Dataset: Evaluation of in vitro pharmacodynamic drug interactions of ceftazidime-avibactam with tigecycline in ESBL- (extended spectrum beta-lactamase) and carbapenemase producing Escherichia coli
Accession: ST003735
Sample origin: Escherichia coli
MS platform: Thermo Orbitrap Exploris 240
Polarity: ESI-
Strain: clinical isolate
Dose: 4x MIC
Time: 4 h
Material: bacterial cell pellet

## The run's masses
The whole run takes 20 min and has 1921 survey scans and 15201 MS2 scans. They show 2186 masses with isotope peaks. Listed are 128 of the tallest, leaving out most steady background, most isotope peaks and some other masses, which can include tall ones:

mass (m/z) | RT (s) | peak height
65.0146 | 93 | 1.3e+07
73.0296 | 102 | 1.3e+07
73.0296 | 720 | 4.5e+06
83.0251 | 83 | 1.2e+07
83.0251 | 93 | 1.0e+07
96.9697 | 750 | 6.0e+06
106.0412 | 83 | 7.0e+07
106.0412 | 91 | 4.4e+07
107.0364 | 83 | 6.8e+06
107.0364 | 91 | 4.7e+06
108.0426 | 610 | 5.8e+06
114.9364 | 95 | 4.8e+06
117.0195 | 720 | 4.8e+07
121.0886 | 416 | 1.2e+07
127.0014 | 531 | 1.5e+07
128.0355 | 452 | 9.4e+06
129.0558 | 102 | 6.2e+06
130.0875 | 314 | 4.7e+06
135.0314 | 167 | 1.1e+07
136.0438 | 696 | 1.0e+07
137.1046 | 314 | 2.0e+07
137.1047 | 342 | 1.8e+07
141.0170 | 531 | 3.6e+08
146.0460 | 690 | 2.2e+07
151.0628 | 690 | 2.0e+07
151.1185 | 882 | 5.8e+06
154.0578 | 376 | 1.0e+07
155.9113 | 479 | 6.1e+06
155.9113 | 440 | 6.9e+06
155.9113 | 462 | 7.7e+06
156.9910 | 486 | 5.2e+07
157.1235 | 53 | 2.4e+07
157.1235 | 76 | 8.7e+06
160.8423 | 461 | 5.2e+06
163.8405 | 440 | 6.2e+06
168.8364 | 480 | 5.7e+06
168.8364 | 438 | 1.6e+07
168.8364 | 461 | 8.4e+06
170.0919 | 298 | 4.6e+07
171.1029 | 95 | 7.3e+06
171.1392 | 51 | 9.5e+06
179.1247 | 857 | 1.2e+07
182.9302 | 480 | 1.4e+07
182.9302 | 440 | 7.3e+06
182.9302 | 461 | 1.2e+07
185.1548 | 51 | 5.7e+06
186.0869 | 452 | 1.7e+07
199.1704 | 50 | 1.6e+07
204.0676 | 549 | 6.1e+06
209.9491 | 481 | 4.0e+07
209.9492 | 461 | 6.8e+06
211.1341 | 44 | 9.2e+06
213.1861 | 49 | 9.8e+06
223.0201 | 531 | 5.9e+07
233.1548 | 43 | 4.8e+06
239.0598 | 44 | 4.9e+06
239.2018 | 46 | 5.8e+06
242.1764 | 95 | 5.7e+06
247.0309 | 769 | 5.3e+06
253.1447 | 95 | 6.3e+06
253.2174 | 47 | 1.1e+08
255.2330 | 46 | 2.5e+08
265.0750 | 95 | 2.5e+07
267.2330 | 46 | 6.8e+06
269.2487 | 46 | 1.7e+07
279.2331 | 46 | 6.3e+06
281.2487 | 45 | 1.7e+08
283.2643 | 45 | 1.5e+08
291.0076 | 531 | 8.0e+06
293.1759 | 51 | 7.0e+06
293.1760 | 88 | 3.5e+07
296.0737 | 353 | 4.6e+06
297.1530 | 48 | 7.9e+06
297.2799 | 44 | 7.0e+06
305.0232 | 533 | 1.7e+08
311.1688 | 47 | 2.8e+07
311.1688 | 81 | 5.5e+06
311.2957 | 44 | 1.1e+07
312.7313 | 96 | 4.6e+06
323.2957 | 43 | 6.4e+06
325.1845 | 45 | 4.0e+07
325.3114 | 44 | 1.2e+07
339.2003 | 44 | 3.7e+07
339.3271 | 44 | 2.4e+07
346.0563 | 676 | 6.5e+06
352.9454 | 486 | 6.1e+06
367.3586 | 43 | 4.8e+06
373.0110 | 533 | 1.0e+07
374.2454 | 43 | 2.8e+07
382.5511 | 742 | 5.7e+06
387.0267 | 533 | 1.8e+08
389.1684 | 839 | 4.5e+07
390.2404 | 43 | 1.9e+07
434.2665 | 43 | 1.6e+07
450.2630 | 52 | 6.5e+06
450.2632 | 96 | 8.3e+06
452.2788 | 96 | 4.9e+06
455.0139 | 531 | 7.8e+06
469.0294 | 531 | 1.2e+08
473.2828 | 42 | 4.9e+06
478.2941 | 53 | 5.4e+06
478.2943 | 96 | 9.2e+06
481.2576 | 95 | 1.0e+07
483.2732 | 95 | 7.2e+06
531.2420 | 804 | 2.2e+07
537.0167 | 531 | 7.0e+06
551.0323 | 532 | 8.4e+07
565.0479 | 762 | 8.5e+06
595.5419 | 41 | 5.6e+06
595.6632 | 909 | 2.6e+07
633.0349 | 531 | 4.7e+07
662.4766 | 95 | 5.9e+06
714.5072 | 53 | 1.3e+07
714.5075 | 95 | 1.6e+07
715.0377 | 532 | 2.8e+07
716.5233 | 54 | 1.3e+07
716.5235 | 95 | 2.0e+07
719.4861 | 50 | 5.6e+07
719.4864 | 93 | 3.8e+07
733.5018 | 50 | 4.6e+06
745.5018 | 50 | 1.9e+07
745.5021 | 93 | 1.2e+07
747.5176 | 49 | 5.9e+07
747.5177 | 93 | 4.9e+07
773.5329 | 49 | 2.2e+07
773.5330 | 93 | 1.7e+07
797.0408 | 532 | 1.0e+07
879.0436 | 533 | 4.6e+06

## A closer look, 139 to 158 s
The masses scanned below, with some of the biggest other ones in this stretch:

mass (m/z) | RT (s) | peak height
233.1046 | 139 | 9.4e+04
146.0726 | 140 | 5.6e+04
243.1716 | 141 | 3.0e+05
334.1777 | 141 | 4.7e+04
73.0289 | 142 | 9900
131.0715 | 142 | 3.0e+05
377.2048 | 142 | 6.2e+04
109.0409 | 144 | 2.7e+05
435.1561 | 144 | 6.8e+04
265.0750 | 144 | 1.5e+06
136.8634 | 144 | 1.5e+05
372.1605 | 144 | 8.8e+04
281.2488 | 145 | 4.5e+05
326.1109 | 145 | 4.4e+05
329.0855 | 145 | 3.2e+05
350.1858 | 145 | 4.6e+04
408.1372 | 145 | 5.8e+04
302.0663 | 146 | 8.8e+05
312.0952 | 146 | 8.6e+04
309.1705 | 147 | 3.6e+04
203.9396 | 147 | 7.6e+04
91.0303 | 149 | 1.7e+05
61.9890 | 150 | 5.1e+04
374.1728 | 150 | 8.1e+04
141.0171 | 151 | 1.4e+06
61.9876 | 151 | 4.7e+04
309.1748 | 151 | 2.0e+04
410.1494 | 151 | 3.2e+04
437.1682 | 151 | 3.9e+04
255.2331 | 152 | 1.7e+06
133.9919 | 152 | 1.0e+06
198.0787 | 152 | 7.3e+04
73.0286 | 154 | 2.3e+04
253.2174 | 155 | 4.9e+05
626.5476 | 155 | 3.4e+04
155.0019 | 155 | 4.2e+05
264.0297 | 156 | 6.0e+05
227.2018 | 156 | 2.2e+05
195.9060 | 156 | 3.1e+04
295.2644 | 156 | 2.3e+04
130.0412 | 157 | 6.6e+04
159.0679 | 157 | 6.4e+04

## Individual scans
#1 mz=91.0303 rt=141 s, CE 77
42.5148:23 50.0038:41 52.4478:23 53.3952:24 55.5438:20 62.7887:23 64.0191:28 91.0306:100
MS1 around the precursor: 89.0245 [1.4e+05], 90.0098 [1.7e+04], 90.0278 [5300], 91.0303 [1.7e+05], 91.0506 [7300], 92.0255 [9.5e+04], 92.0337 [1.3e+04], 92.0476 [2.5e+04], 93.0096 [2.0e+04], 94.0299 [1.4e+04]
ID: C5H3N2-; most likely C5H4N2 as [M-H]-. No structure assigned.

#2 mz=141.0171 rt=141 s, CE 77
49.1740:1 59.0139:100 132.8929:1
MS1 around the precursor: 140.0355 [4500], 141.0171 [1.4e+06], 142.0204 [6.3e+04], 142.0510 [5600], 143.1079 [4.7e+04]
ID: Tentative composition C4H6NaO4-. This ion alone may not settle the call. Estimated probability 0.79.
Annotated peaks: m/z 59.0139 C2H3O2- (C2H3NaO2 lost)

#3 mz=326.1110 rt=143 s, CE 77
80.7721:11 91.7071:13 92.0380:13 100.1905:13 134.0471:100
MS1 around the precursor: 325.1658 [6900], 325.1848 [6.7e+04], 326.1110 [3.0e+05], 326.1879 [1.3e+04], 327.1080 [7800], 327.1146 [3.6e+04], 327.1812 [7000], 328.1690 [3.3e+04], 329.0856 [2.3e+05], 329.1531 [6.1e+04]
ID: Tentatively Adenosine, Nc1ncnc2c1ncn2C1OC(CO)C(O)C1O (C10H13N5O4, [M+CH3COO]-). This scan alone may not settle the call. Estimated probability 0.67.
Annotated peaks: m/z 134.0471 C5H4N5-; m/z 92.0380 C5H4N2-•
Candidates for C10H13N5O4 [M+CH3COO]-, with the chance of each: Adenosine, Nc1ncnc2c1ncn2C1OC(CO)C(O)C1O 0.67; other 0.33

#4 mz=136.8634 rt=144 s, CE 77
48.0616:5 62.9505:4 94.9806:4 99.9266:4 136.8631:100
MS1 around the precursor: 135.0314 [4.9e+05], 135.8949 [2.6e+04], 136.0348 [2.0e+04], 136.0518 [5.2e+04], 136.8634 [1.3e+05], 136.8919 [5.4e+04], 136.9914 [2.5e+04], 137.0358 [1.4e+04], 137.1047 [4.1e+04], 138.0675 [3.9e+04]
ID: Reads as inorganic or metal-containing ion. This scan alone may not settle the call. Estimated probability 0.78. The spectrum may be mixed.

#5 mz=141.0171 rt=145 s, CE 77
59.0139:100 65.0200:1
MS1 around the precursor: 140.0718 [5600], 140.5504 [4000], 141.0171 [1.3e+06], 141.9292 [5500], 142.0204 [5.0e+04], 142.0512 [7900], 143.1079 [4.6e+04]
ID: Tentative composition C4H4F3O2-. Estimated probability 0.54.
Annotated peaks: m/z 59.0139 C2H3O2- (C2HF3 lost)
Candidates for C4H5F3O2 [M-H]-, with the chance of each: CCOC(=O)C(F)(F)F 0.11; other 0.89

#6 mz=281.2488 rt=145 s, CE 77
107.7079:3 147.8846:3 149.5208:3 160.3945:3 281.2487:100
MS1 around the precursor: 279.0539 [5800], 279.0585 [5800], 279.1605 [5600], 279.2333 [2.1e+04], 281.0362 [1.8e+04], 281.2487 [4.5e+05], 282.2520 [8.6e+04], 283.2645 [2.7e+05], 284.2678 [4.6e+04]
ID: Composition C18H33O2-; not identified further. This scan alone may not settle the call.

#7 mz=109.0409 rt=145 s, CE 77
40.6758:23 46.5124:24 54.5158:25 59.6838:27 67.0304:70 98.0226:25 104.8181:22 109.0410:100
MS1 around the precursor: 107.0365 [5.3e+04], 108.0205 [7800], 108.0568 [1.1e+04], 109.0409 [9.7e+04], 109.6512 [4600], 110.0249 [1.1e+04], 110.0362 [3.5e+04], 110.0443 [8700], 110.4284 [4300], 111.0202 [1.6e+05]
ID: Composition C5H5N2O-; not identified further. This scan alone may not settle the call.

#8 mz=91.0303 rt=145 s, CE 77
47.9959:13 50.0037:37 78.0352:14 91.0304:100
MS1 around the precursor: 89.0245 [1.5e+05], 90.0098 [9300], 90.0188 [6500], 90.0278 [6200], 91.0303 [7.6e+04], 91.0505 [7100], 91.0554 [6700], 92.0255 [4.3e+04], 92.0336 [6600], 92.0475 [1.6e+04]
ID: C5H3N2-; most likely C5H4N2 as [M-H]-. No structure assigned. Estimated probability 0.86.
Annotated peaks: m/z 91.0304 C5H3N2- precursor; m/z 50.0037 C3N- (C2H3N lost)
Candidates for C5H4N2 [M-H]-, with the chance of each: Pyrrole-2-carbonitrile, N#Cc1ccc[nH]1 0.37; 1H-pyrrole-3-carbonitrile, N#Cc1cc[nH]c1 0.05; other 0.58

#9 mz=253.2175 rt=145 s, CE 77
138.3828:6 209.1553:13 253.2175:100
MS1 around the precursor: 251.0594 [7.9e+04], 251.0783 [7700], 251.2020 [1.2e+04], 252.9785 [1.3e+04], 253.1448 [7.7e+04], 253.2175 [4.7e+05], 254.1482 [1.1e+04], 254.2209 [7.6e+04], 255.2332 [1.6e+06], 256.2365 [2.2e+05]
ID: C16H29O2-; most likely C16H30O2 as [M-H]-. No structure assigned. This scan alone may not settle the call. Estimated probability 0.78.
Annotated peaks: m/z 253.2175 C16H29O2- precursor; m/z 209.1553 C13H21O2- (C3H8 lost)

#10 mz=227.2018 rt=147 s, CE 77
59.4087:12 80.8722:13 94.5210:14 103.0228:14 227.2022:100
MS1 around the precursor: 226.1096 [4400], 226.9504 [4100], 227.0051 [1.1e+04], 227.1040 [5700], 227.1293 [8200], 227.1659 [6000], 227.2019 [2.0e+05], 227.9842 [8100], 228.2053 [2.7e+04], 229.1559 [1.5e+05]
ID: Composition C14H27O2-; not identified further. This scan alone may not settle the call.

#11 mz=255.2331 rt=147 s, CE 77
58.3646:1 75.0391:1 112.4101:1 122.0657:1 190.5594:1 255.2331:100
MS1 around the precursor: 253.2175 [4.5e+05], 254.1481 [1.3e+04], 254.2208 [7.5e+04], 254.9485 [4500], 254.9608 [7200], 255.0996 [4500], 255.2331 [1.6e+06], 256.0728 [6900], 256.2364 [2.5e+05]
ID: Tentative composition C16H31O2-. This scan alone may not settle the call.

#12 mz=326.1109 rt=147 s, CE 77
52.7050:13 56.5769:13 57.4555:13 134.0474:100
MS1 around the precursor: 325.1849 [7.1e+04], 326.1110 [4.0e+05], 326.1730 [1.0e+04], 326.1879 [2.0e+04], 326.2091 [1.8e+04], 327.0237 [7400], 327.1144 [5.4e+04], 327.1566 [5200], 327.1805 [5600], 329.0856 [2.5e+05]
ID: Tentatively Adenosine, Nc1ncnc2c1ncn2C1OC(CO)C(O)C1O (C10H13N5O4, [M+CH3COO]-). Estimated probability 0.67. Likely class: Purine nucleosides. This scan alone may not settle the call.
Annotated peaks: m/z 134.0474 C5H4N5-
Candidates for C10H13N5O4 [M+CH3COO]-, with the chance of each: Adenosine, Nc1ncnc2c1ncn2C1OC(CO)C(O)C1O 0.67; other 0.33

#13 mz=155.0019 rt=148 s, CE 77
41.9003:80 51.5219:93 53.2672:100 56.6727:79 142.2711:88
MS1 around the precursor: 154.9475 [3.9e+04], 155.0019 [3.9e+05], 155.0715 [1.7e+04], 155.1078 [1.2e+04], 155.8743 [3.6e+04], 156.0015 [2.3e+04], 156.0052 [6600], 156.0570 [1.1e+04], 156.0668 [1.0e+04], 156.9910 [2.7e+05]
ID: Tentative composition C3H7O5S-. This scan alone may not settle the call. Some main peaks are unassigned, so the spectrum may be mixed.

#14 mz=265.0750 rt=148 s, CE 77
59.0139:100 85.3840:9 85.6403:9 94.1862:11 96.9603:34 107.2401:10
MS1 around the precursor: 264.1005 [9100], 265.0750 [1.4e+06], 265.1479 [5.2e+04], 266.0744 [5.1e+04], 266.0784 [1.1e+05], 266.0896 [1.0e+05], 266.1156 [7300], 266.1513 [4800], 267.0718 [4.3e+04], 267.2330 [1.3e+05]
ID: C10H17O6S-; most likely C10H18O6S as [M-H]-. No structure assigned. This scan alone may not settle the call. Estimated probability 0.72.
Annotated peaks: m/z 96.9603 HO4S-; m/z 59.0139 C2H3O2-

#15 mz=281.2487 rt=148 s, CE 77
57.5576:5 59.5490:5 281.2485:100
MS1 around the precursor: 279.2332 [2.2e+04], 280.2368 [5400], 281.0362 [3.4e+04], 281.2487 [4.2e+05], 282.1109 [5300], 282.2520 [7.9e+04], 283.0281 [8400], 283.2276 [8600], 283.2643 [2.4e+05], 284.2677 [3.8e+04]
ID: Composition C18H33O2-; not identified further. This scan alone may not settle the call.

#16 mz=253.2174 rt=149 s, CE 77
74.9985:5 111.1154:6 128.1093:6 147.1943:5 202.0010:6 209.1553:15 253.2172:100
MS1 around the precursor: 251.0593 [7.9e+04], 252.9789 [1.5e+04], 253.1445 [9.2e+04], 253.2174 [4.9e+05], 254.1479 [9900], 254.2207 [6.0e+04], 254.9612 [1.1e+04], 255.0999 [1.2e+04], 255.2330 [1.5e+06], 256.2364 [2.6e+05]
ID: Composition C16H29O2-; not identified further. May be an in-source fragment.

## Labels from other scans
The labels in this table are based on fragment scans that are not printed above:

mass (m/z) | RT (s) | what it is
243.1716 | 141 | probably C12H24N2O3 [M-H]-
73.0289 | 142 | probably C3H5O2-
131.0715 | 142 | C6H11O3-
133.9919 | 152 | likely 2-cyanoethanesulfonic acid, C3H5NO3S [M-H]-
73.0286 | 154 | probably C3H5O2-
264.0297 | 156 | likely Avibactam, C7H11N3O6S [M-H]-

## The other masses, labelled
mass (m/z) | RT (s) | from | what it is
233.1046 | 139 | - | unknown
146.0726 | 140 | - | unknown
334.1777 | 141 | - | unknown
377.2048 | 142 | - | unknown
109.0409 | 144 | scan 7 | probably C5H5N2O-
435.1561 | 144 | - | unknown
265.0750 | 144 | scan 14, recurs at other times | probably C10H18O6S [M-H]- (perhaps background, or a peak's tail)
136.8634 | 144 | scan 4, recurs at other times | probably an inorganic or metal-containing ion (perhaps background, or a peak's tail)
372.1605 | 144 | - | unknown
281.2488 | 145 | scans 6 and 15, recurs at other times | probably C18H33O2- (perhaps background, or a peak's tail)
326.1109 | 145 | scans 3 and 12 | tentatively Adenosine, C10H13N5O4 [M+CH3COO]-
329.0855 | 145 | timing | probably [M+NO3]- of the molecule that gives 326.1109 (tentatively Adenosine)
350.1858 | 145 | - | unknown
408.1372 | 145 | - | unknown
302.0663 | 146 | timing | probably [M+Cl]- of the molecule that gives 326.1109 (tentatively Adenosine)
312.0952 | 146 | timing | probably [M+HCOO]- of the molecule that gives 326.1109 (tentatively Adenosine)
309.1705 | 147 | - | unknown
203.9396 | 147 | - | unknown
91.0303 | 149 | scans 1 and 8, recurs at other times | probably C5H4N2 [M-H]- (perhaps background, or a peak's tail)
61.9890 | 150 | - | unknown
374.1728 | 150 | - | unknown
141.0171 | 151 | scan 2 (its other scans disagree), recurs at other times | tentatively C4H6NaO4- (perhaps background, or a peak's tail)
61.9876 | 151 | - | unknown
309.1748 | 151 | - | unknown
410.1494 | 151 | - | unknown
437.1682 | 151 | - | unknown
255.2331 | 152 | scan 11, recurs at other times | tentatively C16H31O2- (perhaps background, or a peak's tail)
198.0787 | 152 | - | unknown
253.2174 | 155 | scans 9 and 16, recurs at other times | probably C16H30O2 [M-H]- (perhaps background, or a peak's tail)
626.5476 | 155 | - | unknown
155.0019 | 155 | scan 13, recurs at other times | tentatively C3H7O5S- (the spectrum may be mixed) (perhaps background, or a peak's tail)
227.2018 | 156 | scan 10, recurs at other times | probably C14H27O2- (perhaps background, or a peak's tail)
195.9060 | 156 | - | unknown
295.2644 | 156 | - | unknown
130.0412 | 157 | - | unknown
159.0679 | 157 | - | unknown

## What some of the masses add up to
- At 145 s, 4 masses probably come from one molecule, tentatively Adenosine (C10H13N5O4): 326.1109 [M+CH3COO]-, 312.0952 [M+HCOO]-, 302.0663 [M+Cl]- and 329.0855 [M+NO3]-.